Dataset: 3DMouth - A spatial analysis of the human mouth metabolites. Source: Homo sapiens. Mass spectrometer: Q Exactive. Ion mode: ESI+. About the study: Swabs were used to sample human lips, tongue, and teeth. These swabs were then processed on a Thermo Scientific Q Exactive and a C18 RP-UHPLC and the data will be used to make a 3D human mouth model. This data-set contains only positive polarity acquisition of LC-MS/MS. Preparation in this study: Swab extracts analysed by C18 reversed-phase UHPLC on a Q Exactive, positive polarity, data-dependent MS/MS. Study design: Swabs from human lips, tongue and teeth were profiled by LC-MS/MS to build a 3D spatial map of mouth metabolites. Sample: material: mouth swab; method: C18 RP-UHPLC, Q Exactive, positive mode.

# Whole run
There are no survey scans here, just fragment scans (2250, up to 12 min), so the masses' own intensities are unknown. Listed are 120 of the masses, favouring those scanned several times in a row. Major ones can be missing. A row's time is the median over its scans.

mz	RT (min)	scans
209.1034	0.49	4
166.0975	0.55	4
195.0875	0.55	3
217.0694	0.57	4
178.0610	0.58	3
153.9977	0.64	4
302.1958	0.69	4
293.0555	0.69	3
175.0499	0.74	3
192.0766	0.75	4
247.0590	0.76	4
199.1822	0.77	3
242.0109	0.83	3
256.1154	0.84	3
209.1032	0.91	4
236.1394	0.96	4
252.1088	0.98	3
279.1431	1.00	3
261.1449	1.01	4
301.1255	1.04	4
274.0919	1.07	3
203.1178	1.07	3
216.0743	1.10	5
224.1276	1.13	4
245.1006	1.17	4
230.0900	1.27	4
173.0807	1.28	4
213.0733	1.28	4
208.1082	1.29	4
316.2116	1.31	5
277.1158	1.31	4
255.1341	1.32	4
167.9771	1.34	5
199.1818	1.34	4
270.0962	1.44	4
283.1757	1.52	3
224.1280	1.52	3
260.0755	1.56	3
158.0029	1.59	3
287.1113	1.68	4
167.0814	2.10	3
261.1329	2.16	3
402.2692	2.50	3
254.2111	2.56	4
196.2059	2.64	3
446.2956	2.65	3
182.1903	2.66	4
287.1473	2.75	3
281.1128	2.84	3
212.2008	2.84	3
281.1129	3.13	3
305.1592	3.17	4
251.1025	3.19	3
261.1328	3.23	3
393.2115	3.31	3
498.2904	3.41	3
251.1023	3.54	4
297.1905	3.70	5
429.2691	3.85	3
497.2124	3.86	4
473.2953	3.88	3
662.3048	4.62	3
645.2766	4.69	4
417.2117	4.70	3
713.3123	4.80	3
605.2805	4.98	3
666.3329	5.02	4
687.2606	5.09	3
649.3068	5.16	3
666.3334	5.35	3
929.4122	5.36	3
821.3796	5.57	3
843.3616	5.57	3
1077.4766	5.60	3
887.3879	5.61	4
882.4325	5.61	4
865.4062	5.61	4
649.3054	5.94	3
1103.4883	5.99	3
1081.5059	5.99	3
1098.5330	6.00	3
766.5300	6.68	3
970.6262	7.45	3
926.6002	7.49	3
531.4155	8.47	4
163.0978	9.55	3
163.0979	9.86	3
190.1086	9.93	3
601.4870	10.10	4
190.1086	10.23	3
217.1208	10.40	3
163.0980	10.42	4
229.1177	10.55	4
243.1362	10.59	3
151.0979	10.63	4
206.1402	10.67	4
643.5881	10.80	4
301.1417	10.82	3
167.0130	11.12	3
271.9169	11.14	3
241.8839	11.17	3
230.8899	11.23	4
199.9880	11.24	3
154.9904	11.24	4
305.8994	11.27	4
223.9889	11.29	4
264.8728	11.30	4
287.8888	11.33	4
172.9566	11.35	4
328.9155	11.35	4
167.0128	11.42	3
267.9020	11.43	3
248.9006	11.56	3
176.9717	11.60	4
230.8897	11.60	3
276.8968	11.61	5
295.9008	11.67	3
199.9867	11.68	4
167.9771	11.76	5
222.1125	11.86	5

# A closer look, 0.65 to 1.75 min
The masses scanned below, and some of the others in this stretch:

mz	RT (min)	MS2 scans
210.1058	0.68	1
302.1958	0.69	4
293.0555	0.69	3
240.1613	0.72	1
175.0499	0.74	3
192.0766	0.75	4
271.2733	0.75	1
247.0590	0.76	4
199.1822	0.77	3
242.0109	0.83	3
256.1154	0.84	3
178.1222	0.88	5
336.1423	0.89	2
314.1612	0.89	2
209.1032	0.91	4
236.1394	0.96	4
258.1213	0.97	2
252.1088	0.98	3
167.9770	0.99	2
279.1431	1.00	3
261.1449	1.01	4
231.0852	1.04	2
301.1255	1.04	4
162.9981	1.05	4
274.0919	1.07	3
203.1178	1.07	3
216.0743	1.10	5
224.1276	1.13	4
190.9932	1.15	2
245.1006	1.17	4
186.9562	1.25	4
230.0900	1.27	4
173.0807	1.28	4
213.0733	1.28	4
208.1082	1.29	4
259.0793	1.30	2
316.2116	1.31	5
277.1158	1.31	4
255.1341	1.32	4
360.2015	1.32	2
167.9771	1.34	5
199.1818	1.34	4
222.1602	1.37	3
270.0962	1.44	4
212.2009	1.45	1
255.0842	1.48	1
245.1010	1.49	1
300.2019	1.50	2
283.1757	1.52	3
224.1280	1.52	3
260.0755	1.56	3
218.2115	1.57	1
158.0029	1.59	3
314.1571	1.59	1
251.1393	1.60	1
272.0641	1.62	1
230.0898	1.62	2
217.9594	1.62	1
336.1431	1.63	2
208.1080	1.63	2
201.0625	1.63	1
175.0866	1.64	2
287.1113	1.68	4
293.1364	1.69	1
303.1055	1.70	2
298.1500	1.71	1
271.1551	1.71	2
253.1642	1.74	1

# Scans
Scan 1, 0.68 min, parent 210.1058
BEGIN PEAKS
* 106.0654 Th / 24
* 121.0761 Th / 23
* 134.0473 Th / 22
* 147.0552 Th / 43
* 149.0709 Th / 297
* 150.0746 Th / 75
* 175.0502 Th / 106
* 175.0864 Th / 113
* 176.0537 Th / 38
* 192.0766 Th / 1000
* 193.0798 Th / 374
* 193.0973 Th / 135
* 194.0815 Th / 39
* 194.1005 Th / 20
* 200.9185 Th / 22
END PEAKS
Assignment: Tentative composition C9H13N4O2+. What was isolated is the M+1 isotope of that ion. Estimated probability 0.89.

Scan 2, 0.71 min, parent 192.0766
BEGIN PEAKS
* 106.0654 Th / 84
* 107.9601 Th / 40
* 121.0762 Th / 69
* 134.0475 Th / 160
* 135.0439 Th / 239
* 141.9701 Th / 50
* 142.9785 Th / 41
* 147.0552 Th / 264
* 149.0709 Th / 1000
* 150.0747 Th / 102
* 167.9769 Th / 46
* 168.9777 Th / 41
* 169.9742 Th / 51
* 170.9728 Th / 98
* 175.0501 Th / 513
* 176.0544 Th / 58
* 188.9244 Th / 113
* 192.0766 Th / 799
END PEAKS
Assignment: Ion C9H10N3O2+, likely [M+H]+ of C9H9N3O2; structure open. Estimated probability 0.91.
Peak assignments:
- m/z 192.0766 C9H10N3O2+ precursor
- m/z 175.0501 C9H7N2O2+ (NH3 lost)
- m/z 149.0709 C8H9N2O+ (HNCO lost)
- m/z 147.0552 C8H7N2O+ (CH3NO lost)
- m/z 135.0439 C8H7O2+ (CH3N3 lost)
- m/z 121.0762 C7H9N2+ (C2HNO2 lost)
- m/z 106.0654 C7H8N+ (C2H2N2O2 lost)

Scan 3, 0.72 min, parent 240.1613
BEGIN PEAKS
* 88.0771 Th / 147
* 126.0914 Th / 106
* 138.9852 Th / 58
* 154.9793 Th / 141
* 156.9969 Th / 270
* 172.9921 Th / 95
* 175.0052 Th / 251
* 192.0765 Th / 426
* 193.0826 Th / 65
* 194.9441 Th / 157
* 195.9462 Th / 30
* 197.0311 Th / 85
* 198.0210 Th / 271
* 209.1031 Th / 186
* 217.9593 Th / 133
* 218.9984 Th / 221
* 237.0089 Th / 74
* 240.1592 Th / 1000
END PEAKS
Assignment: Small ions: 88.0771 C4H10NO+.

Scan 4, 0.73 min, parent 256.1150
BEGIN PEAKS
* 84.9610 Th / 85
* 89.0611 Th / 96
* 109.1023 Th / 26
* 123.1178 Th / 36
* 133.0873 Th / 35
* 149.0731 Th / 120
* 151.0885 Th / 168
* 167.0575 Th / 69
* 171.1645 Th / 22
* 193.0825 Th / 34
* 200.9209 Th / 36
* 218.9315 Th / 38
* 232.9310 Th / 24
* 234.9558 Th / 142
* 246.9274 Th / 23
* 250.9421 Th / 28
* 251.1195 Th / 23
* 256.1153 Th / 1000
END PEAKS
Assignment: Composition C10H19NNaO5+; not identified further. Another ion of the same compound would help confirm this.

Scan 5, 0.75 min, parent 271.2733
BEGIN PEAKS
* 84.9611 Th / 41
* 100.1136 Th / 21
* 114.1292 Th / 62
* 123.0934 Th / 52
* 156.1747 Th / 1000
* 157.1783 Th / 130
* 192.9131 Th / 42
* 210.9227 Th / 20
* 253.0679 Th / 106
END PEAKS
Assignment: Small ions: 156.1747 C10H22N+. Candidate ion formulas, none certain: C16H35N2O+ 0.29.

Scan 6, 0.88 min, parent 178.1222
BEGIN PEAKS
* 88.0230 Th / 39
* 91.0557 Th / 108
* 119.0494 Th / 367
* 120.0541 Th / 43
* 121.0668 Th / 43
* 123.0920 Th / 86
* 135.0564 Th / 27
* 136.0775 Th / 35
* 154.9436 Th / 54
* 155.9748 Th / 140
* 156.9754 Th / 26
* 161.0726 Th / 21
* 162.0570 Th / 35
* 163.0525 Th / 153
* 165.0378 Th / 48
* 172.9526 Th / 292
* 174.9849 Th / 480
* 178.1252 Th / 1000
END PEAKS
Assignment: Neutral losses: C3H9N to 119.0494. Small ions: 123.0920 C7H11N2+.

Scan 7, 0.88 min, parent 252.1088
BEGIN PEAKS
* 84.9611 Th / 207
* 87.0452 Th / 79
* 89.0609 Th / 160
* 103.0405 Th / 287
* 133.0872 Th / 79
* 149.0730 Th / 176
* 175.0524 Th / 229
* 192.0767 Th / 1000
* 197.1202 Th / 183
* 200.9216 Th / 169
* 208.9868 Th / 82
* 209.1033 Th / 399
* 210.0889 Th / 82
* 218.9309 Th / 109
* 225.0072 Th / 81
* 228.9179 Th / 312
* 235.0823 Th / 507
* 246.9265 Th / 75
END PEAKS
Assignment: Ion C10H14N5O3+, likely [M+H]+ of C10H13N5O3; structure open. This scan alone may not settle the call. Estimated probability 0.82.
Peak assignments:
- m/z 235.0823 C10H11N4O3+ (NH3 lost)
- m/z 210.0889 C9H12N3O3+ (CH2N2 lost)
- m/z 209.1033 C9H13N4O2+ (HNCO lost)
- m/z 192.0767 C9H10N3O2+ (CH4N2O lost)
- m/z 103.0405 C4H7O3+ (C6H7N5 lost)
- m/z 89.0609 C4H9O2+ (C6H5N5O lost)
- m/z 87.0452 C4H7O2+ (C6H7N5O lost)

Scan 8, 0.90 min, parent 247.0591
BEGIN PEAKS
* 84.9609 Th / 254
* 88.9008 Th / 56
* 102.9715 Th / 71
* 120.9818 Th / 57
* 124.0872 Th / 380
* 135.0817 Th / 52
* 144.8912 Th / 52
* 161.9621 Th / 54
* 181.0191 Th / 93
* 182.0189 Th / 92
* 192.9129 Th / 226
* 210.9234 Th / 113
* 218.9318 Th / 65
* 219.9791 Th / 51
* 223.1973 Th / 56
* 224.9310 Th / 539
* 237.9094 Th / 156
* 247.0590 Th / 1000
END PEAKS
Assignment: Composition C9H12KN4O2+; not identified further. Another ion of the same compound would help confirm this.

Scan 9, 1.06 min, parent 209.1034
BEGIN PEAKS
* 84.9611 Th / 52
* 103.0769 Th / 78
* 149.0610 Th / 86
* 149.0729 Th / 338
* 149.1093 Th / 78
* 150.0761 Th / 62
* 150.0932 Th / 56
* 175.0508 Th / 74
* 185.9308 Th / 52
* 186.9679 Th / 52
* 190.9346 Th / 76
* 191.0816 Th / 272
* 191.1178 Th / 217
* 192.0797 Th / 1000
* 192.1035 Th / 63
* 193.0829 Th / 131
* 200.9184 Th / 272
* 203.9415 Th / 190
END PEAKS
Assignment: Composition C9H13N4O2+; not identified further. This scan alone may not settle the call.

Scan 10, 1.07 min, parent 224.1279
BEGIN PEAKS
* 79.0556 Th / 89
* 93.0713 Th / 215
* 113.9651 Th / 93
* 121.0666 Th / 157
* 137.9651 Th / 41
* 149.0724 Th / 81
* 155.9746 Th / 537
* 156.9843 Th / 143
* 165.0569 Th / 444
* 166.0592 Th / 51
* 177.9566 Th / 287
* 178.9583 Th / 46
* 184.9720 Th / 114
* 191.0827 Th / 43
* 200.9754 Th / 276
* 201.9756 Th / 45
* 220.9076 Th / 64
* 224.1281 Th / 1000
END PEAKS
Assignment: Tentative composition C12H18NO3+. This scan alone may not settle the call. Much of the strong signal is not assigned to this ion.

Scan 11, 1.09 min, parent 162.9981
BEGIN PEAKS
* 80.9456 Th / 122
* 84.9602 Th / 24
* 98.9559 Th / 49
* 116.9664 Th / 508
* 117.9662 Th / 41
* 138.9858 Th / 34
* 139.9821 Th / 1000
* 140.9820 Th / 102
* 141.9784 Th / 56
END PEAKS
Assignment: Reads as inorganic or metal-containing ion. Estimated probability 0.80.

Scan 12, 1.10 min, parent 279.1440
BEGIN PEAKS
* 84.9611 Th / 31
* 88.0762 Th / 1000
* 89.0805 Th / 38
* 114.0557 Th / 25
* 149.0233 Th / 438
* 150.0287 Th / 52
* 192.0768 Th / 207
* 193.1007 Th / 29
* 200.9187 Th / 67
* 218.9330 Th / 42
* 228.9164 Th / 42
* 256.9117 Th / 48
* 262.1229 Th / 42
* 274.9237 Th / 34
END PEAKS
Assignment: Ion C13H19N4O3+, likely [M+H]+ of C13H18N4O3; structure open. Estimated probability 0.86.
Peak assignments:
- m/z 192.0768 C9H10N3O2+ (C4H9NO lost)
- m/z 149.0233 C8H5O3+ (C5H14N4 lost)
- m/z 88.0762 C4H10NO+ (C9H9N3O2 lost)

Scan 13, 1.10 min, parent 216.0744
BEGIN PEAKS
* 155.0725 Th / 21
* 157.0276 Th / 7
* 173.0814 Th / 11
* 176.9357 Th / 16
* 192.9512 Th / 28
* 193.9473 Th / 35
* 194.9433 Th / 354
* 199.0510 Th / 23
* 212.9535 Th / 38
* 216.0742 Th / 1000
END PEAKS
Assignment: Reads as calcium adduct ion (CaC8H18NOS+). Estimated probability 0.57.

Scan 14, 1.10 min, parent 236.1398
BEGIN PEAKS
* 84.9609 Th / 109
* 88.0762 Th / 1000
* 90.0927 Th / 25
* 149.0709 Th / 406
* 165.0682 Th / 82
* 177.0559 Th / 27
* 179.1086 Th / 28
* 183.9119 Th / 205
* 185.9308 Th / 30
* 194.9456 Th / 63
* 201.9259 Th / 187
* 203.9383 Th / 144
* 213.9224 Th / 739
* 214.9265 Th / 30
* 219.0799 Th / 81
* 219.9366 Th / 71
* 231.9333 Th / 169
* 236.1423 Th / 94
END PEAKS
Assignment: Ion C12H18N3O2+, likely [M+H]+ of C12H17N3O2; structure open. Much of the strong signal is not assigned to this ion.

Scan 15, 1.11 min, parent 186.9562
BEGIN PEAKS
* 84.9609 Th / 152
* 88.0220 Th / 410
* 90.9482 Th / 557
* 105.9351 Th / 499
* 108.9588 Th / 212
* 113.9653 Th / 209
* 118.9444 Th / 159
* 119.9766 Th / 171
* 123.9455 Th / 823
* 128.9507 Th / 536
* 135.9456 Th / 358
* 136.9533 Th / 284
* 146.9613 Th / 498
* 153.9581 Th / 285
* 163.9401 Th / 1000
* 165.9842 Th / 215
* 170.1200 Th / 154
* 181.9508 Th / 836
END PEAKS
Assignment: Reads as inorganic or metal-containing ion. Estimated probability 0.80.

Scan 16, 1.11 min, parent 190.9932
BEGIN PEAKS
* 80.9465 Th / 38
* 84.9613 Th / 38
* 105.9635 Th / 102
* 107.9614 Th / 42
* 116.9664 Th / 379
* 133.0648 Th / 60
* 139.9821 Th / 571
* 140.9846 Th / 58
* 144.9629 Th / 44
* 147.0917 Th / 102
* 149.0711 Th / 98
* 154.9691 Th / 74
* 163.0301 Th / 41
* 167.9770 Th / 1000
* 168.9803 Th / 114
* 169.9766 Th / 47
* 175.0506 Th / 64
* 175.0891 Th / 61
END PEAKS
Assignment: Reads as inorganic or metal-containing ion. Estimated probability 0.80.

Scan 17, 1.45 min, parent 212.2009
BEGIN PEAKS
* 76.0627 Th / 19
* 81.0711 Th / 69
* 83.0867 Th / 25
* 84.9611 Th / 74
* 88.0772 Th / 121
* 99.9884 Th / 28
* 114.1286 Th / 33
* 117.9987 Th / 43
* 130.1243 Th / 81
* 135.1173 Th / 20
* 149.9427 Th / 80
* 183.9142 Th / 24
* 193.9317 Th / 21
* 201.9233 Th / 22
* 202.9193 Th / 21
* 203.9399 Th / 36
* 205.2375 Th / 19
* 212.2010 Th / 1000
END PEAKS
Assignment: Ion C13H26NO+, likely [M+H]+ of C13H25NO; structure open.

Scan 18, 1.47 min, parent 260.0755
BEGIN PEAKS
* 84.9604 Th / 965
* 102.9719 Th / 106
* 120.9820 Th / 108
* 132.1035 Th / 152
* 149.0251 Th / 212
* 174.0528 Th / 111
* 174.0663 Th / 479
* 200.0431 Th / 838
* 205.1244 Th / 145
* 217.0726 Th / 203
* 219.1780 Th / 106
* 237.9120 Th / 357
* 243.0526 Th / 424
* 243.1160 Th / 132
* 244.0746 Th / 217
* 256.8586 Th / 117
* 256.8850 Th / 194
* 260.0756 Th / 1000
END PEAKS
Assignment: Tentative composition C9H11N5NaO3+. Another ion of the same compound would help confirm this.

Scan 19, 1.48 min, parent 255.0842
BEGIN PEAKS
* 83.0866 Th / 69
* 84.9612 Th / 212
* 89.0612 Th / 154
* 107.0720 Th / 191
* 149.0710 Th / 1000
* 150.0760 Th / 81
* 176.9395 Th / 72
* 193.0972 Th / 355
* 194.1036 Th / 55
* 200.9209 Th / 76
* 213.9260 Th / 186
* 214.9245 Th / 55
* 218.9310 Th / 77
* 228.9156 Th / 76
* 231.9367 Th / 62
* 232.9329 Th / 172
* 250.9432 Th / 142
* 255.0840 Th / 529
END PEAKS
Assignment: Tentative composition C10H16NaO6+. Another ion of the same compound would help confirm this. Much of the strong signal is not assigned to this ion.

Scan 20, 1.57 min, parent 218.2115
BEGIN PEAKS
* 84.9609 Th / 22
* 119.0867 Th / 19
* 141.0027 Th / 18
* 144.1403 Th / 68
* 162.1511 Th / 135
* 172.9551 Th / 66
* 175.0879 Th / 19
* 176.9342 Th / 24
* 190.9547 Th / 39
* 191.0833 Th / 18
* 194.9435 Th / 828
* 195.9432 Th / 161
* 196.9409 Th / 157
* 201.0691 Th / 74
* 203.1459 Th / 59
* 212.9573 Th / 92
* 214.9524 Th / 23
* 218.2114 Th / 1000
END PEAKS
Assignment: Ion C12H28NO2+, likely [M+NH4]+ of C12H24O2; structure open.

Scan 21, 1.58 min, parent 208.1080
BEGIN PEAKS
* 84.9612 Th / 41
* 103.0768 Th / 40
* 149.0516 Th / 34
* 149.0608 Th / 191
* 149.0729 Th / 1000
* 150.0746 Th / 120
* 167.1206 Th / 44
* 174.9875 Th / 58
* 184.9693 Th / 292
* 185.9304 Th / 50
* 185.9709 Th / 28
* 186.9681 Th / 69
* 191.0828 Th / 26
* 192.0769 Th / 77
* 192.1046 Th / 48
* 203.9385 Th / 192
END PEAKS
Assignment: Composition C10H14N3O2+; not identified further. This scan alone may not settle the call. Much of the strong signal is not assigned to this ion.

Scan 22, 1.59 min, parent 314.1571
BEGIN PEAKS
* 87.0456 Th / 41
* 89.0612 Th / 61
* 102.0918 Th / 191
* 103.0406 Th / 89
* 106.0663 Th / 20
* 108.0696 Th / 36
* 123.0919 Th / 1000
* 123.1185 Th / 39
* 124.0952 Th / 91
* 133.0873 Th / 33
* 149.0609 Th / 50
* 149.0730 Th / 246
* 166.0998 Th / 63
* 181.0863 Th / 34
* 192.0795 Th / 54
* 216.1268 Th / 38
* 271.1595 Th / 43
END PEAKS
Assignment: Small ions: 123.0919 C7H11N2+, 89.0612 C4H9O2+.

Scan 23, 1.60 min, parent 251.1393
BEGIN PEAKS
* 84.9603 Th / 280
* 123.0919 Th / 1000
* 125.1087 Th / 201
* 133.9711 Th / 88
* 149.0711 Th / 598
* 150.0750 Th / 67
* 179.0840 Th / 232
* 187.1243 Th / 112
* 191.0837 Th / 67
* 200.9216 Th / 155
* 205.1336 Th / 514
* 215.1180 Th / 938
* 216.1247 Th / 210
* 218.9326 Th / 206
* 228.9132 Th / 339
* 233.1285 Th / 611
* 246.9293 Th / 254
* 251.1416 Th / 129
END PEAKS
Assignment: Ion C13H19N2O3+, likely [M+H]+ of C13H18N2O3; structure open. Estimated probability 0.86.
Peak assignments:
- m/z 251.1416 C13H19N2O3+ precursor
- m/z 233.1285 C13H17N2O2+ (H2O lost)
- m/z 215.1180 C13H15N2O+ (2 H2O lost)
- m/z 205.1336 C12H17N2O+ (CH2O2 lost)
- m/z 191.0837 C10H11N2O2+ (C3H8O lost)
- m/z 187.1243 C12H15N2+ (CH2O2 + H2O lost)
- m/z 149.0711 C8H9N2O+ (C5H10O2 lost)
- m/z 125.1087 C7H13N2+ (C6H6O3 lost)
- m/z 123.0919 C7H11N2+ (C6H8O3 lost)

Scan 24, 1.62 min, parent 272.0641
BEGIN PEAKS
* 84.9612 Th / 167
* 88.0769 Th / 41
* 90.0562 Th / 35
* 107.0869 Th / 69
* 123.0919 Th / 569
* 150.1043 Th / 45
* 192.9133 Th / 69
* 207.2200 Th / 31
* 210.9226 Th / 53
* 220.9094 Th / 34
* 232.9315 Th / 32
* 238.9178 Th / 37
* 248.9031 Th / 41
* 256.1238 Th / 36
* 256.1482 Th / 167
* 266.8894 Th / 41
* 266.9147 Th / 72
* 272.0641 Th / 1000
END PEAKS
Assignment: Small ions: 90.0562 C3H8NO2+, 88.0769 C4H10NO+.

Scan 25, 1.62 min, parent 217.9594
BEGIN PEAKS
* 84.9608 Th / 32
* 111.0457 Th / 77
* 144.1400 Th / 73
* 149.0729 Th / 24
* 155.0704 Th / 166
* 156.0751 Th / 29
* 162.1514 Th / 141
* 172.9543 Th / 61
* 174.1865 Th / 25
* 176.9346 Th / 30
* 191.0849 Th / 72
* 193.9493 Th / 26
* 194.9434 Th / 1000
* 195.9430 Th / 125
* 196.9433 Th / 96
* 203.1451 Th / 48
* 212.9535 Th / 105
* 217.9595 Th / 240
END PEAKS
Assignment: Reads as inorganic or metal-containing ion. Estimated probability 0.80.

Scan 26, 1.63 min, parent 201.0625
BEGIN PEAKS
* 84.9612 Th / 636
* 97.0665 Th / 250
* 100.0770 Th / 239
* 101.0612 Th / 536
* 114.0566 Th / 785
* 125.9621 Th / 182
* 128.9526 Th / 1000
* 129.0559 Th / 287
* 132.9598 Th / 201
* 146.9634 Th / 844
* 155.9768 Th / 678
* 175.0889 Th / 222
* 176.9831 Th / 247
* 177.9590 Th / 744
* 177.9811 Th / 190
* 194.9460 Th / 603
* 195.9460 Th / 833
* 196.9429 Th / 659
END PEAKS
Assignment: Not annotated.

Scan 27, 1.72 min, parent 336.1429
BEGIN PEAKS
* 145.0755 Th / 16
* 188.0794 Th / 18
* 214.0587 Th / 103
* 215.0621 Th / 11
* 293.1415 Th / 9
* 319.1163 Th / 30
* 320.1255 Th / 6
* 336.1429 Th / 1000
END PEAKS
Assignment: Ion C16H19N5NaO2+, likely [M+Na]+ of C16H19N5O2; structure open. Estimated probability 0.82.
Peak assignments:
- m/z 336.1429 C16H19N5NaO2+ precursor
- m/z 319.1163 C16H16N4NaO2+ (NH3 lost)
- m/z 214.0587 C9H9N3NaO2+ (C7H10N2 lost)
- m/z 188.0794 C8H11N3NaO+ (C8H8N2O lost)
- m/z 145.0755 C9H9N2+ (C7H10N3NaO2 lost)

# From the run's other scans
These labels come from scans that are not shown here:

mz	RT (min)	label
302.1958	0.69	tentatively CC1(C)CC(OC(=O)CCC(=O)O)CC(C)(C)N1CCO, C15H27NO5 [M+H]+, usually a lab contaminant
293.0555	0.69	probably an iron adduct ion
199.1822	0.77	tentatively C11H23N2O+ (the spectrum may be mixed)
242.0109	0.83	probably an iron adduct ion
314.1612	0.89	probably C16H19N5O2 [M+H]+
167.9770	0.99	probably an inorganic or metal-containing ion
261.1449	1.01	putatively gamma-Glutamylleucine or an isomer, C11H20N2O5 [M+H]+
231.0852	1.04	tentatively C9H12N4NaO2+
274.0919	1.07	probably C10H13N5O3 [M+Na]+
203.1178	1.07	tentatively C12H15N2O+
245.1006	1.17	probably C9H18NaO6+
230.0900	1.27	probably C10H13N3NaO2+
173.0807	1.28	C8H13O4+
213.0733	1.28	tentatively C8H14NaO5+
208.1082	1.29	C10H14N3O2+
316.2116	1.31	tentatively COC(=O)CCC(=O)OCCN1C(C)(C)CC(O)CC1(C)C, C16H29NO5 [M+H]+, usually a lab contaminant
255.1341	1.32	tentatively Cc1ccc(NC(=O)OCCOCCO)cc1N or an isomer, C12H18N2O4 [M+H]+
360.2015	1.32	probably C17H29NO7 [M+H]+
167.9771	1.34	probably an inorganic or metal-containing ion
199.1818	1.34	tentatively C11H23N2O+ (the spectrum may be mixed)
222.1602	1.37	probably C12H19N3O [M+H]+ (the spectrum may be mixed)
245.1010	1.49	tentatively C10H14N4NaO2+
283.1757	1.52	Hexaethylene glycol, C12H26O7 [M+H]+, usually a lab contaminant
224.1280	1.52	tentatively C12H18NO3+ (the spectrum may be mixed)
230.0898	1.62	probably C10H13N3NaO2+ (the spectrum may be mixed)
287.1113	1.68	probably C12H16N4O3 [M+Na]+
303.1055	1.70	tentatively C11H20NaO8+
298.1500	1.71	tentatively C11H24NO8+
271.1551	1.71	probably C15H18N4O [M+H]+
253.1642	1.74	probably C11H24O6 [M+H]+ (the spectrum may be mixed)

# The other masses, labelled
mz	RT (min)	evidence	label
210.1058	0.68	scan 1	perhaps an isotope peak of C9H13N4O2+
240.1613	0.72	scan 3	unassigned
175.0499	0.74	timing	probably [M+H-NH3]+ of the molecule that gives 192.0766 (C9H9N3O2)
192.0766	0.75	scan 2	probably C9H9N3O2 [M+H]+
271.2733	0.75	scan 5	unassigned
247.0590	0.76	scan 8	probably C9H12KN4O2+
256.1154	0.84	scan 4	probably C10H19NNaO5+
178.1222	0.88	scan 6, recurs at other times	unassigned (perhaps background, or a peak's tail)
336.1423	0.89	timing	probably [M+Na]+ of the molecule that gives 314.1612 (C16H19N5O2)
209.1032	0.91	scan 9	probably C9H13N4O2+
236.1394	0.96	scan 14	probably C12H17N3O2 [M+H]+ (the spectrum may be mixed)
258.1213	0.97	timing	probably [M+Na]+ of the molecule that gives 236.1394 (C12H17N3O2)
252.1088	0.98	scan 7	probably C10H13N5O3 [M+H]+
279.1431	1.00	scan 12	probably C13H18N4O3 [M+H]+
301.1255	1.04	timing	probably [M+Na]+ of the molecule that gives 279.1431 (C13H18N4O3)
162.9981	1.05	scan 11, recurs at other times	probably an inorganic or metal-containing ion (perhaps background, or a peak's tail)
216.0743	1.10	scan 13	probably a calcium adduct ion
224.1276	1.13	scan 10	tentatively C12H18NO3+ (the spectrum may be mixed)
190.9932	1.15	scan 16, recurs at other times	probably an inorganic or metal-containing ion (perhaps background, or a peak's tail)
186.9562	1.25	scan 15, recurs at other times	probably an inorganic or metal-containing ion (perhaps background, or a peak's tail)
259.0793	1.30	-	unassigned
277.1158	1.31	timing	probably [M+Na]+ of the molecule that gives 255.1341 (tentatively Cc1ccc(NC(=O)OCCOCCO)cc1N or an isomer)
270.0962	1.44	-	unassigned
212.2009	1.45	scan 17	probably C13H25NO [M+H]+
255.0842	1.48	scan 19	tentatively C10H16NaO6+ (the spectrum may be mixed)
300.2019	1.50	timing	probably [M+NH4]+ of the molecule that gives 283.1757 (Hexaethylene glycol), usually a lab contaminant
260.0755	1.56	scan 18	tentatively C9H11N5NaO3+
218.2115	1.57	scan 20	probably C12H24O2 [M+NH4]+
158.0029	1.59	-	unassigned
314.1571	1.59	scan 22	unassigned
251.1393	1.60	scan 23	probably C13H18N2O3 [M+H]+
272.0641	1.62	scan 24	unassigned
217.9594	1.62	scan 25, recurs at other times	probably an inorganic or metal-containing ion (perhaps background, or a peak's tail)
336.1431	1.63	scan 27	probably C16H19N5O2 [M+Na]+
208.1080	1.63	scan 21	probably C10H14N3O2+ (the spectrum may be mixed)
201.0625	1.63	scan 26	unassigned
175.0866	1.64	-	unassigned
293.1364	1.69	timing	probably [M+Na]+ of the molecule that gives 271.1551 (C15H18N4O)

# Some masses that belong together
- At 0.75 min, 2 masses probably come from one molecule, C9H9N3O2: 192.0766 [M+H]+ and 175.0499 [M+H-NH3]+.
- At 0.89 min, 2 masses probably come from one molecule, C16H19N5O2: 314.1612 [M+H]+ and 336.1423 [M+Na]+.
- At 0.96 min, 2 masses probably come from one molecule, C12H17N3O2: 236.1394 [M+H]+ and 258.1213 [M+Na]+.
- At 1.00 min, 2 masses probably come from one molecule, C13H18N4O3: 279.1431 [M+H]+ and 301.1255 [M+Na]+.
- At 1.32 min, 2 masses probably come from one molecule, tentatively Cc1ccc(NC(=O)OCCOCCO)cc1N or an isomer (C12H18N2O4): 255.1341 [M+H]+ and 277.1158 [M+Na]+.
- At 1.52 min, 2 masses probably come from one molecule, Hexaethylene glycol (C12H26O7), usually a lab contaminant: 283.1757 [M+H]+ and 300.2019 [M+NH4]+.
- At 1.71 min, 2 masses probably come from one molecule, C15H18N4O: 271.1551 [M+H]+ and 293.1364 [M+Na]+.